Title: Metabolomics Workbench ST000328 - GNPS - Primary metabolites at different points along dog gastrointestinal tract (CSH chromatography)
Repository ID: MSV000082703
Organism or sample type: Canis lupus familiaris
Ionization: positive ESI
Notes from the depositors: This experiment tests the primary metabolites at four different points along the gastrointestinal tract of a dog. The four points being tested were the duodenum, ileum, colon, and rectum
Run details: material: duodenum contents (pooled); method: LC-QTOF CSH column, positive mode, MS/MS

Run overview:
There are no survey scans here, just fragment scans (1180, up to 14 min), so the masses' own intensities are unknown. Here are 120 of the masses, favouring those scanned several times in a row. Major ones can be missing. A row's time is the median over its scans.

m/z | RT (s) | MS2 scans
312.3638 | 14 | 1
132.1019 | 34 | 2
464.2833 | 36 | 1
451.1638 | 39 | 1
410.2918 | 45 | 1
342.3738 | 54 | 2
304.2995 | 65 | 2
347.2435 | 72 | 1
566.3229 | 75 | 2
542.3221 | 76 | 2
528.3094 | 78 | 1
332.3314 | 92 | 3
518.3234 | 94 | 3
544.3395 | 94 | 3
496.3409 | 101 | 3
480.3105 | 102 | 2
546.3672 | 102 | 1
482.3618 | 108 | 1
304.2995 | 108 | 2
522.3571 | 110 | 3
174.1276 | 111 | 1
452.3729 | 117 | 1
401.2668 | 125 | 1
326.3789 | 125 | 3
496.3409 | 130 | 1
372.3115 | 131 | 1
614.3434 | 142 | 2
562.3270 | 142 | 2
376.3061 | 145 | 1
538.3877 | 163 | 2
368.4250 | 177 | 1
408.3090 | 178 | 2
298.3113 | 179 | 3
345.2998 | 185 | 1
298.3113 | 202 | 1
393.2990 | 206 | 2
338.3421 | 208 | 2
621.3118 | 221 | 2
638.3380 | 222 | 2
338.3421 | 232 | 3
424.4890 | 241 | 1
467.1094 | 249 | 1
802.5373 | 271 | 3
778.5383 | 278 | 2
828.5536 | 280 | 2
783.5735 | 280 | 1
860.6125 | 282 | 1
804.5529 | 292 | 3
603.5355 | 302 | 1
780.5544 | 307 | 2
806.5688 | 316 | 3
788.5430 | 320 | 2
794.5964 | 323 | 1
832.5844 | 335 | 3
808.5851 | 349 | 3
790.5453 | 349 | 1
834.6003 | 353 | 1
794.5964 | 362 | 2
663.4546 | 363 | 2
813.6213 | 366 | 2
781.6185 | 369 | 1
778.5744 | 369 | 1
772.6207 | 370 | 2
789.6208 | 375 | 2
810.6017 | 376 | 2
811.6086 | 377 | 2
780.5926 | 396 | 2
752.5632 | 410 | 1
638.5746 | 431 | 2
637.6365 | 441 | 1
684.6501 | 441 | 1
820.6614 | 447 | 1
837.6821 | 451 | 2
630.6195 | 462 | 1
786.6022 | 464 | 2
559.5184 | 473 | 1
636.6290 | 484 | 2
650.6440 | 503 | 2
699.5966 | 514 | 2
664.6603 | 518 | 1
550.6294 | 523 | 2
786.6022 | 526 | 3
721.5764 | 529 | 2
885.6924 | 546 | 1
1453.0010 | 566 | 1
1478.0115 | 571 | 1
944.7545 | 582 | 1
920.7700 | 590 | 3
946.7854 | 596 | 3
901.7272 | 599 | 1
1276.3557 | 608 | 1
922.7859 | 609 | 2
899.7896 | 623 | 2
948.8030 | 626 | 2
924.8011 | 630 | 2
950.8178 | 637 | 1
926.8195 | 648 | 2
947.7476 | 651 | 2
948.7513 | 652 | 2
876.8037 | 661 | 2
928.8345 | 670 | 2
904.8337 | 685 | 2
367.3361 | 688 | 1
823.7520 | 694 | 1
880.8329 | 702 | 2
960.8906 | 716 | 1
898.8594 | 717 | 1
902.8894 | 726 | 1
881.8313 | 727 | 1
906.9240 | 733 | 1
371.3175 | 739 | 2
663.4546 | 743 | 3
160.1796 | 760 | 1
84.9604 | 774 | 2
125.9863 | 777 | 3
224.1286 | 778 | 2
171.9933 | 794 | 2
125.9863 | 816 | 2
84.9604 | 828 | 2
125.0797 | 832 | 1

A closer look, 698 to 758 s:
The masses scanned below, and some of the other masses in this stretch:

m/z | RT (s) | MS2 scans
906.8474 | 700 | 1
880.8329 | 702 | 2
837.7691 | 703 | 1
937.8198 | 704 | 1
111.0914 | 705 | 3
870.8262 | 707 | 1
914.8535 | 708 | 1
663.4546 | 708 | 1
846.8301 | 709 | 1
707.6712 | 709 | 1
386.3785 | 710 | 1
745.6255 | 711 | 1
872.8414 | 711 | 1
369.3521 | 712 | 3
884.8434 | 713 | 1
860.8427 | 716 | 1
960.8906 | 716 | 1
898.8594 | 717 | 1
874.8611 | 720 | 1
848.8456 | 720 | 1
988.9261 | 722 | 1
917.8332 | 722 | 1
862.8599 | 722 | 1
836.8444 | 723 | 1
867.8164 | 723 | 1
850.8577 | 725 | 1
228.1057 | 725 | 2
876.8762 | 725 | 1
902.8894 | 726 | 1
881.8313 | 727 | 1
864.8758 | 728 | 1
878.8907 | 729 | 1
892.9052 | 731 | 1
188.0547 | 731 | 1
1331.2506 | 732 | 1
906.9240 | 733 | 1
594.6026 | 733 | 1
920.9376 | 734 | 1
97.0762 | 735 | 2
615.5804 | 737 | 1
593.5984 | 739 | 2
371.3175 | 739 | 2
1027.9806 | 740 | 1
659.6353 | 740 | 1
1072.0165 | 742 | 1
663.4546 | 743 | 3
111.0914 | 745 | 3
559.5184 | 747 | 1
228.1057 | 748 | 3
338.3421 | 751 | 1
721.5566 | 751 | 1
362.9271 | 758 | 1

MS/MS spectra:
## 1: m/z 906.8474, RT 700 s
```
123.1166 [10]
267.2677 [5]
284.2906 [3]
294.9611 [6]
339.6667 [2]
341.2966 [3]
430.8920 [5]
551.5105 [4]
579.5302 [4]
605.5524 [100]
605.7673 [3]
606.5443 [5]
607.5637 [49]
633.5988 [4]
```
triacylglycerol; TG 54:1; C57H108O6; [M+NH4]+. Sum composition; the individual chains are not resolved.
Peak formulas, by exact mass: 123.1166 C9H15+ | 267.2677 C18H35O+ | 605.5524 C39H73O4+ | 606.5443 C38H72NO4+ | 607.5637 C39H75O4+

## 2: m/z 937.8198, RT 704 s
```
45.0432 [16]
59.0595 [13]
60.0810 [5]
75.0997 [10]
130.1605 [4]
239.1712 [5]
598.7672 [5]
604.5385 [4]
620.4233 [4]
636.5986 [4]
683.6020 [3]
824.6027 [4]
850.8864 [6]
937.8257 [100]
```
Best ion formula, uncertain: C59H110NaO6+. This ion alone may not settle the call.

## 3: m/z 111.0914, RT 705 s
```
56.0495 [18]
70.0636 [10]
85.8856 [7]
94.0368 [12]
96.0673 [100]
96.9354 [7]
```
Ion formula C6H11N2+; adduct and structure open. Confidence 1.00.
Peak formulas, by exact mass: 56.0495 C3H6N+ (loss of C3H5N)

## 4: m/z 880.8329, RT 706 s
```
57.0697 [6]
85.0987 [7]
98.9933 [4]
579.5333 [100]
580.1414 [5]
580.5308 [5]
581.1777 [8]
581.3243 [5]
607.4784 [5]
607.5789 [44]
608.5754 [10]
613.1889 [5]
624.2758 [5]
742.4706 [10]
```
Best ion formula, uncertain: C55H110NO6+.
Peak formulas, by exact mass: 57.0697 C4H9+ | 579.5333 C37H71O4+ | 580.5308 C36H70NO4+

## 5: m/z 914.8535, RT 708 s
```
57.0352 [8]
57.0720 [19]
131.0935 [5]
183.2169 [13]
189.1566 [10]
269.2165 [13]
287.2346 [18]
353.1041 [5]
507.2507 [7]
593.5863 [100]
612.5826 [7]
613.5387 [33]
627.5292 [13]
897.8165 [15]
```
Best ion formula, uncertain: C59H112NO5+.

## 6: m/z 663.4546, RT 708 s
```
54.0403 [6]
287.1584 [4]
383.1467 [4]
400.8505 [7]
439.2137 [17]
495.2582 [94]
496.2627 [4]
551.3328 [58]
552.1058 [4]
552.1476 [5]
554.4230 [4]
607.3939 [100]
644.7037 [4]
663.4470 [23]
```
Best ion formula, uncertain: C42H64O4P+. A better scan would help confirm this.

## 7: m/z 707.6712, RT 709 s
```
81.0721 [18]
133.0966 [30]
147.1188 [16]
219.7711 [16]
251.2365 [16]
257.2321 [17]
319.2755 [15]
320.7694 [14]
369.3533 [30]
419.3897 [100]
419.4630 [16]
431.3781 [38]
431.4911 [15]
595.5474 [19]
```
A weak lead: CE 22:1, C49H86O2, [M+H]+. Much of the strong signal is not assigned to this ion.

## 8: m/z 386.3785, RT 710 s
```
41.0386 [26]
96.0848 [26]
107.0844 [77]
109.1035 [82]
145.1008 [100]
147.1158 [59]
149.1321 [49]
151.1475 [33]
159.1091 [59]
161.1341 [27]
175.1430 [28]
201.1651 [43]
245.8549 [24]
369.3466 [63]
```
Ion formula C27H48N+; adduct and structure open. Much of the strong signal is not assigned to this ion.

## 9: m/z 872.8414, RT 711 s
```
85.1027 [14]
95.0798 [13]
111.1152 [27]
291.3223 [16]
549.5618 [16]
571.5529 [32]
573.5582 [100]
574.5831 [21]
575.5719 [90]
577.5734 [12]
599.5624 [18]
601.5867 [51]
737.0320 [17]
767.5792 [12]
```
Best ion formula, uncertain: C57H110NO4+. This ion alone may not settle the call.

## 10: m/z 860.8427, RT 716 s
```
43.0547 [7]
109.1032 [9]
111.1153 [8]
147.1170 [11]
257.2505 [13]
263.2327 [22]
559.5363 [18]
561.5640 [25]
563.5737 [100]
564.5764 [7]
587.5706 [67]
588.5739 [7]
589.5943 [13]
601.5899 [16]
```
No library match. Formula: undetermined. Low-mass fragments fit 147.1170 C11H15+, 43.0547 C3H7+.

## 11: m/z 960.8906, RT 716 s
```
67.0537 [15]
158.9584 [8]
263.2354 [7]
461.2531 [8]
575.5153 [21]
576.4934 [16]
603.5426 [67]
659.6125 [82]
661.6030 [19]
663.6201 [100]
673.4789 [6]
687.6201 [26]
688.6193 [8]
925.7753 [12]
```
Ion formula C61H118NO6+; adduct and structure open. A better scan would help confirm this. Confidence 0.93.
Peak formulas, by exact mass: 67.0537 C5H7+ | 263.2354 C18H31O+ | 661.6030 C42H79NO4+• | 687.6201 C44H81NO4+•

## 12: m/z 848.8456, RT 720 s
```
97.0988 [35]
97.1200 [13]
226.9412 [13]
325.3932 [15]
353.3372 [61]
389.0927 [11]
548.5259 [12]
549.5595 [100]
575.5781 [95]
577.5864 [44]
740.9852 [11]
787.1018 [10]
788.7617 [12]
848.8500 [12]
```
Best ion formula, uncertain: C55H110NO4+.

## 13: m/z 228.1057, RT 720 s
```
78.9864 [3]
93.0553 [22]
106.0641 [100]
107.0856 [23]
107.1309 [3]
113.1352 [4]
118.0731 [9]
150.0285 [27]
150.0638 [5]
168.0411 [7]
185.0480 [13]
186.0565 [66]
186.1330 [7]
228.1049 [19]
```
Ion formula C11H18NO2S+; adduct and structure open. A better scan would help confirm this.

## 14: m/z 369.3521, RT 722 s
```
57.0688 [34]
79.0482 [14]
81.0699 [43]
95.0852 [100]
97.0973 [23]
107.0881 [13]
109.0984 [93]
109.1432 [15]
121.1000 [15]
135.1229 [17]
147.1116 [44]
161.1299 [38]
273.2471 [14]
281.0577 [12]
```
Ion formula C27H45+; adduct and structure open. Much of the strong signal is not assigned to this ion.

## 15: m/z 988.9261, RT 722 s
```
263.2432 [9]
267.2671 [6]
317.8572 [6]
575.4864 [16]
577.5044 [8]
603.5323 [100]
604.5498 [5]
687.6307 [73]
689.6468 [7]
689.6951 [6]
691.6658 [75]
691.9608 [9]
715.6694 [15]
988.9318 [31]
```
Lipid: TG 60:2 (C63H118O6, [M+NH4]+). Only the total of carbons and double bonds is known.
Peak formulas, by exact mass: 267.2671 C18H35O+ | 603.5323 C39H71O4+ | 604.5498 C35H74NO6+ | 687.6307 C45H83O4+ | 689.6468 C45H85O4+ | 988.9318 precursor

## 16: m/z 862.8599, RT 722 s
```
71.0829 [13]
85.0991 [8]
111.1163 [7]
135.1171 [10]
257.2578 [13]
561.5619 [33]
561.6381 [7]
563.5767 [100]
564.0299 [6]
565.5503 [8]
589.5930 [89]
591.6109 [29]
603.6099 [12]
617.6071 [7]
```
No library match. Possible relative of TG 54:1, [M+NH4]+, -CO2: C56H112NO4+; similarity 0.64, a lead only. Formula: undetermined. Low-mass fragments fit 135.1171 C10H15+, 111.1163 C8H15+.

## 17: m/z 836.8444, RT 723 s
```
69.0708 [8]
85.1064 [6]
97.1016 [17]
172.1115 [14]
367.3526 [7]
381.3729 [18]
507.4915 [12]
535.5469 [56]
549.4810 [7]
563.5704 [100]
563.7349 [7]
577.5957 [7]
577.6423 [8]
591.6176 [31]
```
Best ion formula, uncertain: C54H110NO4+.

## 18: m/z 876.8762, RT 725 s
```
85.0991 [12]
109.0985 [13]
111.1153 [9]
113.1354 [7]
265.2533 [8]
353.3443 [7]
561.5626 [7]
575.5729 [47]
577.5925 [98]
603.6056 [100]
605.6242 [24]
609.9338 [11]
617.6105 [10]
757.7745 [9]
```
Best ion formula, uncertain: C57H114NO4+. Confidence 0.77.
Structure candidates for C57H110O4 [M+NH4]+, most likely first: 33-tetracos-15-enoyloxytritriacontanoic acid, CCCCCCCCC=CCCCCCCCCCCCCCC(=O)OCCCCCCCCCCCCCCCCCCCCCCCCCCCCCCCCC(=O)O (4%) | 35-docos-13-enoyloxypentatriacontanoic acid, CCCCCCCCC=CCCCCCCCCCCCC(=O)OCCCCCCCCCCCCCCCCCCCCCCCCCCCCCCCCCCC(=O)O (4%) | 37-icos-13-enoyloxyheptatriacontanoic acid, CCCCCCC=CCCCCCCCCCCCC(=O)OCCCCCCCCCCCCCCCCCCCCCCCCCCCCCCCCCCCCC(=O)O (4%) | none of these (88%)
Peak formulas, by exact mass: 265.2533 C18H33O+ | 561.5626 C38H73O2+ | 575.5729 C39H75O2+ | 577.5925 C39H77O2+ | 603.6056 C41H79O2+ | 605.6242 C41H81O2+

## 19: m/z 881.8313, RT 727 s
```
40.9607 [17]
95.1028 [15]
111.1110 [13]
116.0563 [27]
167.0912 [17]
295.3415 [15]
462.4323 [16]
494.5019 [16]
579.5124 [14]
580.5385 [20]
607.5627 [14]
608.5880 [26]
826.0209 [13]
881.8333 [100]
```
Best ion formula, uncertain: C57H110NaO4+. This ion alone may not settle the call.

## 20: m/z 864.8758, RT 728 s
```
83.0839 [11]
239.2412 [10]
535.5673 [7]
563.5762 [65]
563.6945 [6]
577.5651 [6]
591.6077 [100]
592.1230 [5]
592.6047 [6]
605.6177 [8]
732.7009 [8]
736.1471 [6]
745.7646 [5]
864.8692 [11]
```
Best ion formula, uncertain: C56H114NO4+. Confidence 0.69.
Structure candidates for C56H110O4 [M+NH4]+, most likely first: 2-octyldodecyl 12-octadecanoyloxyoctadecanoate, CCCCCCCCCCCCCCCCCC(=O)OC(CCCCCC)CCCCCCCCCCC(=O)OCC(CCCCCCCC)CCCCCCCCCC (15%) | icosan-9-yl 18-octadecanoyloxyoctadecanoate, CCCCCCCCCCCCCCCCCC(=O)OCCCCCCCCCCCCCCCCCC(=O)OC(CCCCCCCC)CCCCCCCCCCC (4%) | none of these (81%)
Peak formulas, by exact mass: 563.5762 C38H75O2+ | 591.6077 C40H79O2+ | 592.6047 C39H78NO2+ | 864.8692 precursor

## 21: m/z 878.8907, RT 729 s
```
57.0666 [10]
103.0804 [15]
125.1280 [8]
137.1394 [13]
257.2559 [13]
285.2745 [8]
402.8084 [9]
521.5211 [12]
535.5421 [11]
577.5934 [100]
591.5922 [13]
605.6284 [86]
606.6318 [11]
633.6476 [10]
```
Best ion formula, uncertain: C57H116NO4+.

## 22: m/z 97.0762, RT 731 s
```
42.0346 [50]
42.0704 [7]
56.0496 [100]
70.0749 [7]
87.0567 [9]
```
Ion formula C5H9N2+; adduct and structure open. Confidence 1.00.
Peak formulas, by exact mass: 42.0346 C2H4N+ (loss of C3H5N) | 56.0496 C3H6N+ (loss of C2H3N)

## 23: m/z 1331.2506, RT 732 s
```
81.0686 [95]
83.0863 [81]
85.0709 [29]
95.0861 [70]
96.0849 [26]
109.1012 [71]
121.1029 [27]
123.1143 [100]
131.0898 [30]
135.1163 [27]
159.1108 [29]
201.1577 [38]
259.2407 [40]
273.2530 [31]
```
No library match. Formula: undetermined. Low-mass fragments fit 135.1163 C10H15+, 109.1012 C8H13+, 95.0861 C7H11+, 83.0863 C6H11+.

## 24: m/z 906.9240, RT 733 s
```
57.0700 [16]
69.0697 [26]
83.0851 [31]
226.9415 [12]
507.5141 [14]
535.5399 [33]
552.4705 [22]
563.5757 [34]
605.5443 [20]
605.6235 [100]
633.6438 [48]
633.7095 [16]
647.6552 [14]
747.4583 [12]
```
Best ion formula, uncertain: C59H120NO4+. Confidence 0.56.
Peak formulas, by exact mass: 57.0700 C4H9+ | 69.0697 C5H9+ | 83.0851 C6H11+ | 507.5141 C34H67O2+ | 563.5757 C38H75O2+ | 605.6235 C41H81O2+

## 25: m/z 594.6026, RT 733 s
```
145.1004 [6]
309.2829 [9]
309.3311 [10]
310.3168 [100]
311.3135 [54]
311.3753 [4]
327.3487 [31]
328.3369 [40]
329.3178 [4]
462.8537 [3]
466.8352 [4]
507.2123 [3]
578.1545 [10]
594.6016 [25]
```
Best ion formula, uncertain: C38H77N2O2+. The selected precursor is its M+1 isotope peak.

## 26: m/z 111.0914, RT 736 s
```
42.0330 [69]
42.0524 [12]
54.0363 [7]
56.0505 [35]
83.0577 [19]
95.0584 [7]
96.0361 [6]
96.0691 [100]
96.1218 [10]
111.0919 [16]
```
Ion formula C6H11N2+; adduct and structure open. Confidence 1.00.
Peak formulas, by exact mass: 42.0330 C2H4N+ (loss of C4H7N) | 56.0505 C3H6N+ (loss of C3H5N) | 111.0919 precursor

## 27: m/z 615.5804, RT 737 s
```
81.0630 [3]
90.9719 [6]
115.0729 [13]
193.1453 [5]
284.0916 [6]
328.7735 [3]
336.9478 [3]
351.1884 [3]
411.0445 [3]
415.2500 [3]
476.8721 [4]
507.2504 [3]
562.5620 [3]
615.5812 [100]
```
Best ion formula, uncertain: C38H76N2NaO2+. This ion alone may not settle the call.

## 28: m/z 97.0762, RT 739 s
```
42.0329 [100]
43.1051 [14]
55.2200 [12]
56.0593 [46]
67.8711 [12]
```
Likely formula C5H8N2 ([M+H]+, ion C5H9N2+). A better scan would help confirm this. Confidence 0.84.
Structure candidates, most likely first: 1,2-Dimethylimidazole, Cc1nccn1C as [M+H]+ (35%) | 1,3-dimethylimidazolium, Cn1cc[n+](C)c1 as [M]+ (5%) | none of these (60%)
Peak formulas, by exact mass: 42.0329 C2H4N+ (loss of C3H5N)

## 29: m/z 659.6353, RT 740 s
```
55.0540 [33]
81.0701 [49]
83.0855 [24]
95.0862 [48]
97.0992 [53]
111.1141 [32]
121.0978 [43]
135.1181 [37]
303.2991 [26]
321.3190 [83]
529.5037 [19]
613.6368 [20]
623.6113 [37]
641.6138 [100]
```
Best ion formula, uncertain: C44H83O3+. Much of the strong signal is not assigned to this ion.

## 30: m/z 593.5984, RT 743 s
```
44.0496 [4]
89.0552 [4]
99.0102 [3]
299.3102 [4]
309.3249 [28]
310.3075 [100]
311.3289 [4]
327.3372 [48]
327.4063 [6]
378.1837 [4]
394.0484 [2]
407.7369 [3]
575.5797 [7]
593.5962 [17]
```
Best ion formula, uncertain: C38H77N2O2+. A better scan would help confirm this.

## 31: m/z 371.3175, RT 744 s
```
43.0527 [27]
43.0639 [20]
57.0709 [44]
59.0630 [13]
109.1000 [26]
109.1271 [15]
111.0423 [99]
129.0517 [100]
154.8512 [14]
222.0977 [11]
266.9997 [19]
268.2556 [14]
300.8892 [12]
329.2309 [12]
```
Ion formula C22H43O4+; adduct and structure open. A better scan would help confirm this. Much of the strong signal is not assigned to this ion.

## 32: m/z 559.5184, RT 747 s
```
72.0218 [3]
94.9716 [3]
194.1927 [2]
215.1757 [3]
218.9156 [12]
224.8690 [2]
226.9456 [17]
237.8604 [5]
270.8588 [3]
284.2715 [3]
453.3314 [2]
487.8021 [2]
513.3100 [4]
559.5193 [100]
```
Likely inorganic or metal-containing ion. Confidence 0.65.

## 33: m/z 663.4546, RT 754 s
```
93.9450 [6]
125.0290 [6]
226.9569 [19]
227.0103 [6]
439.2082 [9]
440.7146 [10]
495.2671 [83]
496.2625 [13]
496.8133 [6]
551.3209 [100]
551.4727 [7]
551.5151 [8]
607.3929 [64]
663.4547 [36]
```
Ion formula C42H64O4P+; adduct and structure open. A better scan would help confirm this. Confidence 0.94.
Peak formulas, by exact mass: 495.2671 C30H40O4P+ | 607.3929 C38H56O4P+ (loss of C4H8) | 663.4547 precursor

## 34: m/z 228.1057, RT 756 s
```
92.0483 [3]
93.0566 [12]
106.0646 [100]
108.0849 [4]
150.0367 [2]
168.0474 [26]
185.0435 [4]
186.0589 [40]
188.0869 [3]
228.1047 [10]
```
Likely formula C11H17NO2S ([M+H]+, ion C11H18NO2S+). Confidence 0.76.
Structure candidates for C11H17NO2S [M+H]+, most likely first: N-(2-propan-2-ylsulfonylethyl)aniline, CC(C)S(=O)(=O)CCNc1ccccc1 (12%) | none of these (88%)
Peak formulas, by exact mass: 93.0566 C6H7N+• | 106.0646 C7H8N+ | 168.0474 C8H10NOS+ (loss of C3H8O) | 186.0589 C8H12NO2S+ (loss of C3H6) | 228.1047 precursor

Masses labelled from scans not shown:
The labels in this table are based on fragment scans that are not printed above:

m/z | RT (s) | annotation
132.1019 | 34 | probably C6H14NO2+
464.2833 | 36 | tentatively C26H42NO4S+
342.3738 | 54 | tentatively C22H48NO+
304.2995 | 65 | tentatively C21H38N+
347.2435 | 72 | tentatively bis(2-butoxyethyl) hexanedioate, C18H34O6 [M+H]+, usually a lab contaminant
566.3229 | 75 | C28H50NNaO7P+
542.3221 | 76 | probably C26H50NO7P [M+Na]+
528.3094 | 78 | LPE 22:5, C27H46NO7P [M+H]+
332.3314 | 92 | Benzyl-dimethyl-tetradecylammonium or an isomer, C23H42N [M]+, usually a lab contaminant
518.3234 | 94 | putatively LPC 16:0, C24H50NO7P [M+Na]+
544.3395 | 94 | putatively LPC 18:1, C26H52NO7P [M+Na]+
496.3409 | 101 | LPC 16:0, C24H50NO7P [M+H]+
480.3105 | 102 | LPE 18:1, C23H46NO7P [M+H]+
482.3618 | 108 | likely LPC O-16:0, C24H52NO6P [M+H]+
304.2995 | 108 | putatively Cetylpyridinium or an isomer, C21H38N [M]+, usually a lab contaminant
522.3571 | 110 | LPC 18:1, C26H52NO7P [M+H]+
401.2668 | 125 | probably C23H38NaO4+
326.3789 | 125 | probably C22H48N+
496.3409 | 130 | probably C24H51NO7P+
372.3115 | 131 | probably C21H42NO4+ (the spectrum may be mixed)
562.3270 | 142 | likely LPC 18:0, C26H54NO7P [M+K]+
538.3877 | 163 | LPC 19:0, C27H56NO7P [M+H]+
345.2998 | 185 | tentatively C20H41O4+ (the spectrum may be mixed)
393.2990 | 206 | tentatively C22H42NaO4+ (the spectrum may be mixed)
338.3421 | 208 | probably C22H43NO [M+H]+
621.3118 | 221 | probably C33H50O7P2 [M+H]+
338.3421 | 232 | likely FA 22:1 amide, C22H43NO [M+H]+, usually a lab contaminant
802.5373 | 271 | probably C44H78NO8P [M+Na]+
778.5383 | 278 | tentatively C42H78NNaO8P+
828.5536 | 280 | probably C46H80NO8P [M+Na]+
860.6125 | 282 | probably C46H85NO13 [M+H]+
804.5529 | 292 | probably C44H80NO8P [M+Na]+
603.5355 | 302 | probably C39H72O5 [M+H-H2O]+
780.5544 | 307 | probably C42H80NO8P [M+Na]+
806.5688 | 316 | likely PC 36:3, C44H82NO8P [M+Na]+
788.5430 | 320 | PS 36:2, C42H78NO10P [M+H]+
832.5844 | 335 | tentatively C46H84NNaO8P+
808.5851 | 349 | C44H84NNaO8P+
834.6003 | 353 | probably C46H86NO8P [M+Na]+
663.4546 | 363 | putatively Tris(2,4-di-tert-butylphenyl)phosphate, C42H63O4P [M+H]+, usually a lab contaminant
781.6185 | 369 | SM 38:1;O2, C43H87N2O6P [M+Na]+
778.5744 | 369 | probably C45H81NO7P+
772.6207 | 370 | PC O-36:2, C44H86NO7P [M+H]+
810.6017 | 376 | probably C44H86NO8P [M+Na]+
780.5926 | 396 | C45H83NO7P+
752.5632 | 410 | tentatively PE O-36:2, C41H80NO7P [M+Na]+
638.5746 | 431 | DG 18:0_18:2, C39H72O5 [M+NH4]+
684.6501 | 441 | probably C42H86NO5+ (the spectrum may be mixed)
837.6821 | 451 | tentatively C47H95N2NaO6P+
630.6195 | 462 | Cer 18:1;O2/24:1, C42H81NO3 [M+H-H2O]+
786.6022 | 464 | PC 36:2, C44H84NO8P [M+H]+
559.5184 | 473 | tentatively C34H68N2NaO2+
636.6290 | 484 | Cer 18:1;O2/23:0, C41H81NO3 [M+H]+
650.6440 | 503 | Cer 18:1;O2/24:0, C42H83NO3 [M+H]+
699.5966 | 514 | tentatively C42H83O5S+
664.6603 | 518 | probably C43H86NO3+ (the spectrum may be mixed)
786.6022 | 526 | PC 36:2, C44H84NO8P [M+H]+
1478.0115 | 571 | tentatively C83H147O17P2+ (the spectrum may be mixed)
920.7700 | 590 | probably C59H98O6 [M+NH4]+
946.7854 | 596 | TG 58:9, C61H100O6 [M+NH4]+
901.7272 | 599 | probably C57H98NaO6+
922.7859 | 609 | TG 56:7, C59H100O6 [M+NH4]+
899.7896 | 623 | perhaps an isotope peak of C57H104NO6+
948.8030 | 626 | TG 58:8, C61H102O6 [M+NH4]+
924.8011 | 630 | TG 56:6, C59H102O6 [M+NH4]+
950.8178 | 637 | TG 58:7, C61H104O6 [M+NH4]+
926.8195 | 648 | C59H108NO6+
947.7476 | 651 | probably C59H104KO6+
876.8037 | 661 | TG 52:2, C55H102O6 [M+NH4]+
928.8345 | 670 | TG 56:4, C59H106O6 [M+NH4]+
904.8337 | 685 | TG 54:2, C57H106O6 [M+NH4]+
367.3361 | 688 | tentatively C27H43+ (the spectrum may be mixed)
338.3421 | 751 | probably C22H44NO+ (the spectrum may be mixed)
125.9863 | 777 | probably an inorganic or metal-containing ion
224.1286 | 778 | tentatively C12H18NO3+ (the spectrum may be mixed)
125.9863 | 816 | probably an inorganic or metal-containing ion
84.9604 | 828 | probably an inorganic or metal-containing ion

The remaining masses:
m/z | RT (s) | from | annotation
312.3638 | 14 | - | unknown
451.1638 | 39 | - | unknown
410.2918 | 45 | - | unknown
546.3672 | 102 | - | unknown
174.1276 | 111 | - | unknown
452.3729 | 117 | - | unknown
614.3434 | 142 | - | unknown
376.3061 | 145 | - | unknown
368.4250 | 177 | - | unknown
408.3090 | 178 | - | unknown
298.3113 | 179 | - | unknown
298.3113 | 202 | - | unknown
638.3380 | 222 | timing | probably [M+NH4]+ of the molecule that gives 621.3118 (C33H50O7P2)
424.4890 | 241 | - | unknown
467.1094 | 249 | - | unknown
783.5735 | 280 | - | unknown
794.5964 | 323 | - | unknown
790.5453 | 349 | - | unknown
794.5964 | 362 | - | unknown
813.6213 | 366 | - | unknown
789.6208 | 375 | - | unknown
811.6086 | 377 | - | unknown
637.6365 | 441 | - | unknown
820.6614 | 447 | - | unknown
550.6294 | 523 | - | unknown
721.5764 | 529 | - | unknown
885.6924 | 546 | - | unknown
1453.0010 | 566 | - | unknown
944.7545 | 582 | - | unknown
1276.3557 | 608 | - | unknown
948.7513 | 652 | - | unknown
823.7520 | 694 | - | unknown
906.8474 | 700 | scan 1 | TG 54:1, C57H108O6 [M+NH4]+
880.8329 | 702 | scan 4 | tentatively C55H110NO6+
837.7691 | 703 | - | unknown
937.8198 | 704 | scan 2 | tentatively C59H110NaO6+
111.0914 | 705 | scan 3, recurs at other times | C6H11N2+ (perhaps background, or a peak's tail)
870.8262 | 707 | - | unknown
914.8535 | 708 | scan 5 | tentatively C59H112NO5+
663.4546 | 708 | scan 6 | tentatively C42H64O4P+
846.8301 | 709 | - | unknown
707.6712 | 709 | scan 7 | tentatively CE 22:1, C49H86O2 [M+H]+ (the spectrum may be mixed)
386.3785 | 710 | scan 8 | probably C27H48N+ (the spectrum may be mixed)
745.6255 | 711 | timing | probably [M+K]+ of the molecule that gives 707.6712 (tentatively CE 22:1)
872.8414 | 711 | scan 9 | tentatively C57H110NO4+
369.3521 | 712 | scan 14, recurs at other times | probably C27H45+ (the spectrum may be mixed) (perhaps background, or a peak's tail)
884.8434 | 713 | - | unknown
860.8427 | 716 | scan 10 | unknown
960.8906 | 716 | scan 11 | probably C61H118NO6+
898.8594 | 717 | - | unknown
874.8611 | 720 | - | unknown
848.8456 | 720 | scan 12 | tentatively C55H110NO4+
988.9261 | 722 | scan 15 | TG 60:2, C63H118O6 [M+NH4]+
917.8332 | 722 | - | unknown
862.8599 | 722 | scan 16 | unknown
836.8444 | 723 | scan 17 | tentatively C54H110NO4+
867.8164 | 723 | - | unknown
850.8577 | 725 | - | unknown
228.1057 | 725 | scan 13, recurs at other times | probably C11H18NO2S+ (perhaps background, or a peak's tail)
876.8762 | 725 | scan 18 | tentatively C57H114NO4+
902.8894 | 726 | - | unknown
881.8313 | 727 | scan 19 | tentatively C57H110NaO4+
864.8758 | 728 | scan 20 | tentatively C56H114NO4+
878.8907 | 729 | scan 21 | tentatively C57H116NO4+
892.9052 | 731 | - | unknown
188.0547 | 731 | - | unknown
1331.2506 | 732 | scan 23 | unknown
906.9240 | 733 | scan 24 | tentatively C59H120NO4+
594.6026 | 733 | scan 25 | perhaps an isotope peak of C38H77N2O2+
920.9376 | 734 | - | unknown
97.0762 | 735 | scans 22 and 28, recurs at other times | probably C5H8N2 [M+H]+ (perhaps background, or a peak's tail)
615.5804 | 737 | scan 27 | tentatively C38H76N2NaO2+
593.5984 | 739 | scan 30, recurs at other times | tentatively C38H77N2O2+ (perhaps background, or a peak's tail)
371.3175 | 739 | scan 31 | probably C22H43O4+ (the spectrum may be mixed)
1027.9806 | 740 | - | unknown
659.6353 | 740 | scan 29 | tentatively C44H83O3+ (the spectrum may be mixed)
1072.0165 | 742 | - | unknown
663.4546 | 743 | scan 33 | probably C42H64O4P+
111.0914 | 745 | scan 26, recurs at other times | C6H11N2+ (perhaps background, or a peak's tail)
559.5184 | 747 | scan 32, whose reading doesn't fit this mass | unknown
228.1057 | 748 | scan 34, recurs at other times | probably C11H17NO2S [M+H]+ (perhaps background, or a peak's tail)
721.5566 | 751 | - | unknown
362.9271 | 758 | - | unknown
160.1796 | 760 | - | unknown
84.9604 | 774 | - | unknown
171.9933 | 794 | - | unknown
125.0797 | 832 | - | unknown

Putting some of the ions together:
- At 221 s, 2 masses probably come from one molecule, C33H50O7P2: 621.3118 [M+H]+ and 638.3380 [M+NH4]+.
- At 709 s, 2 masses probably come from one molecule, tentatively CE 22:1 (C49H86O2): 707.6712 [M+H]+ and 745.6255 [M+K]+.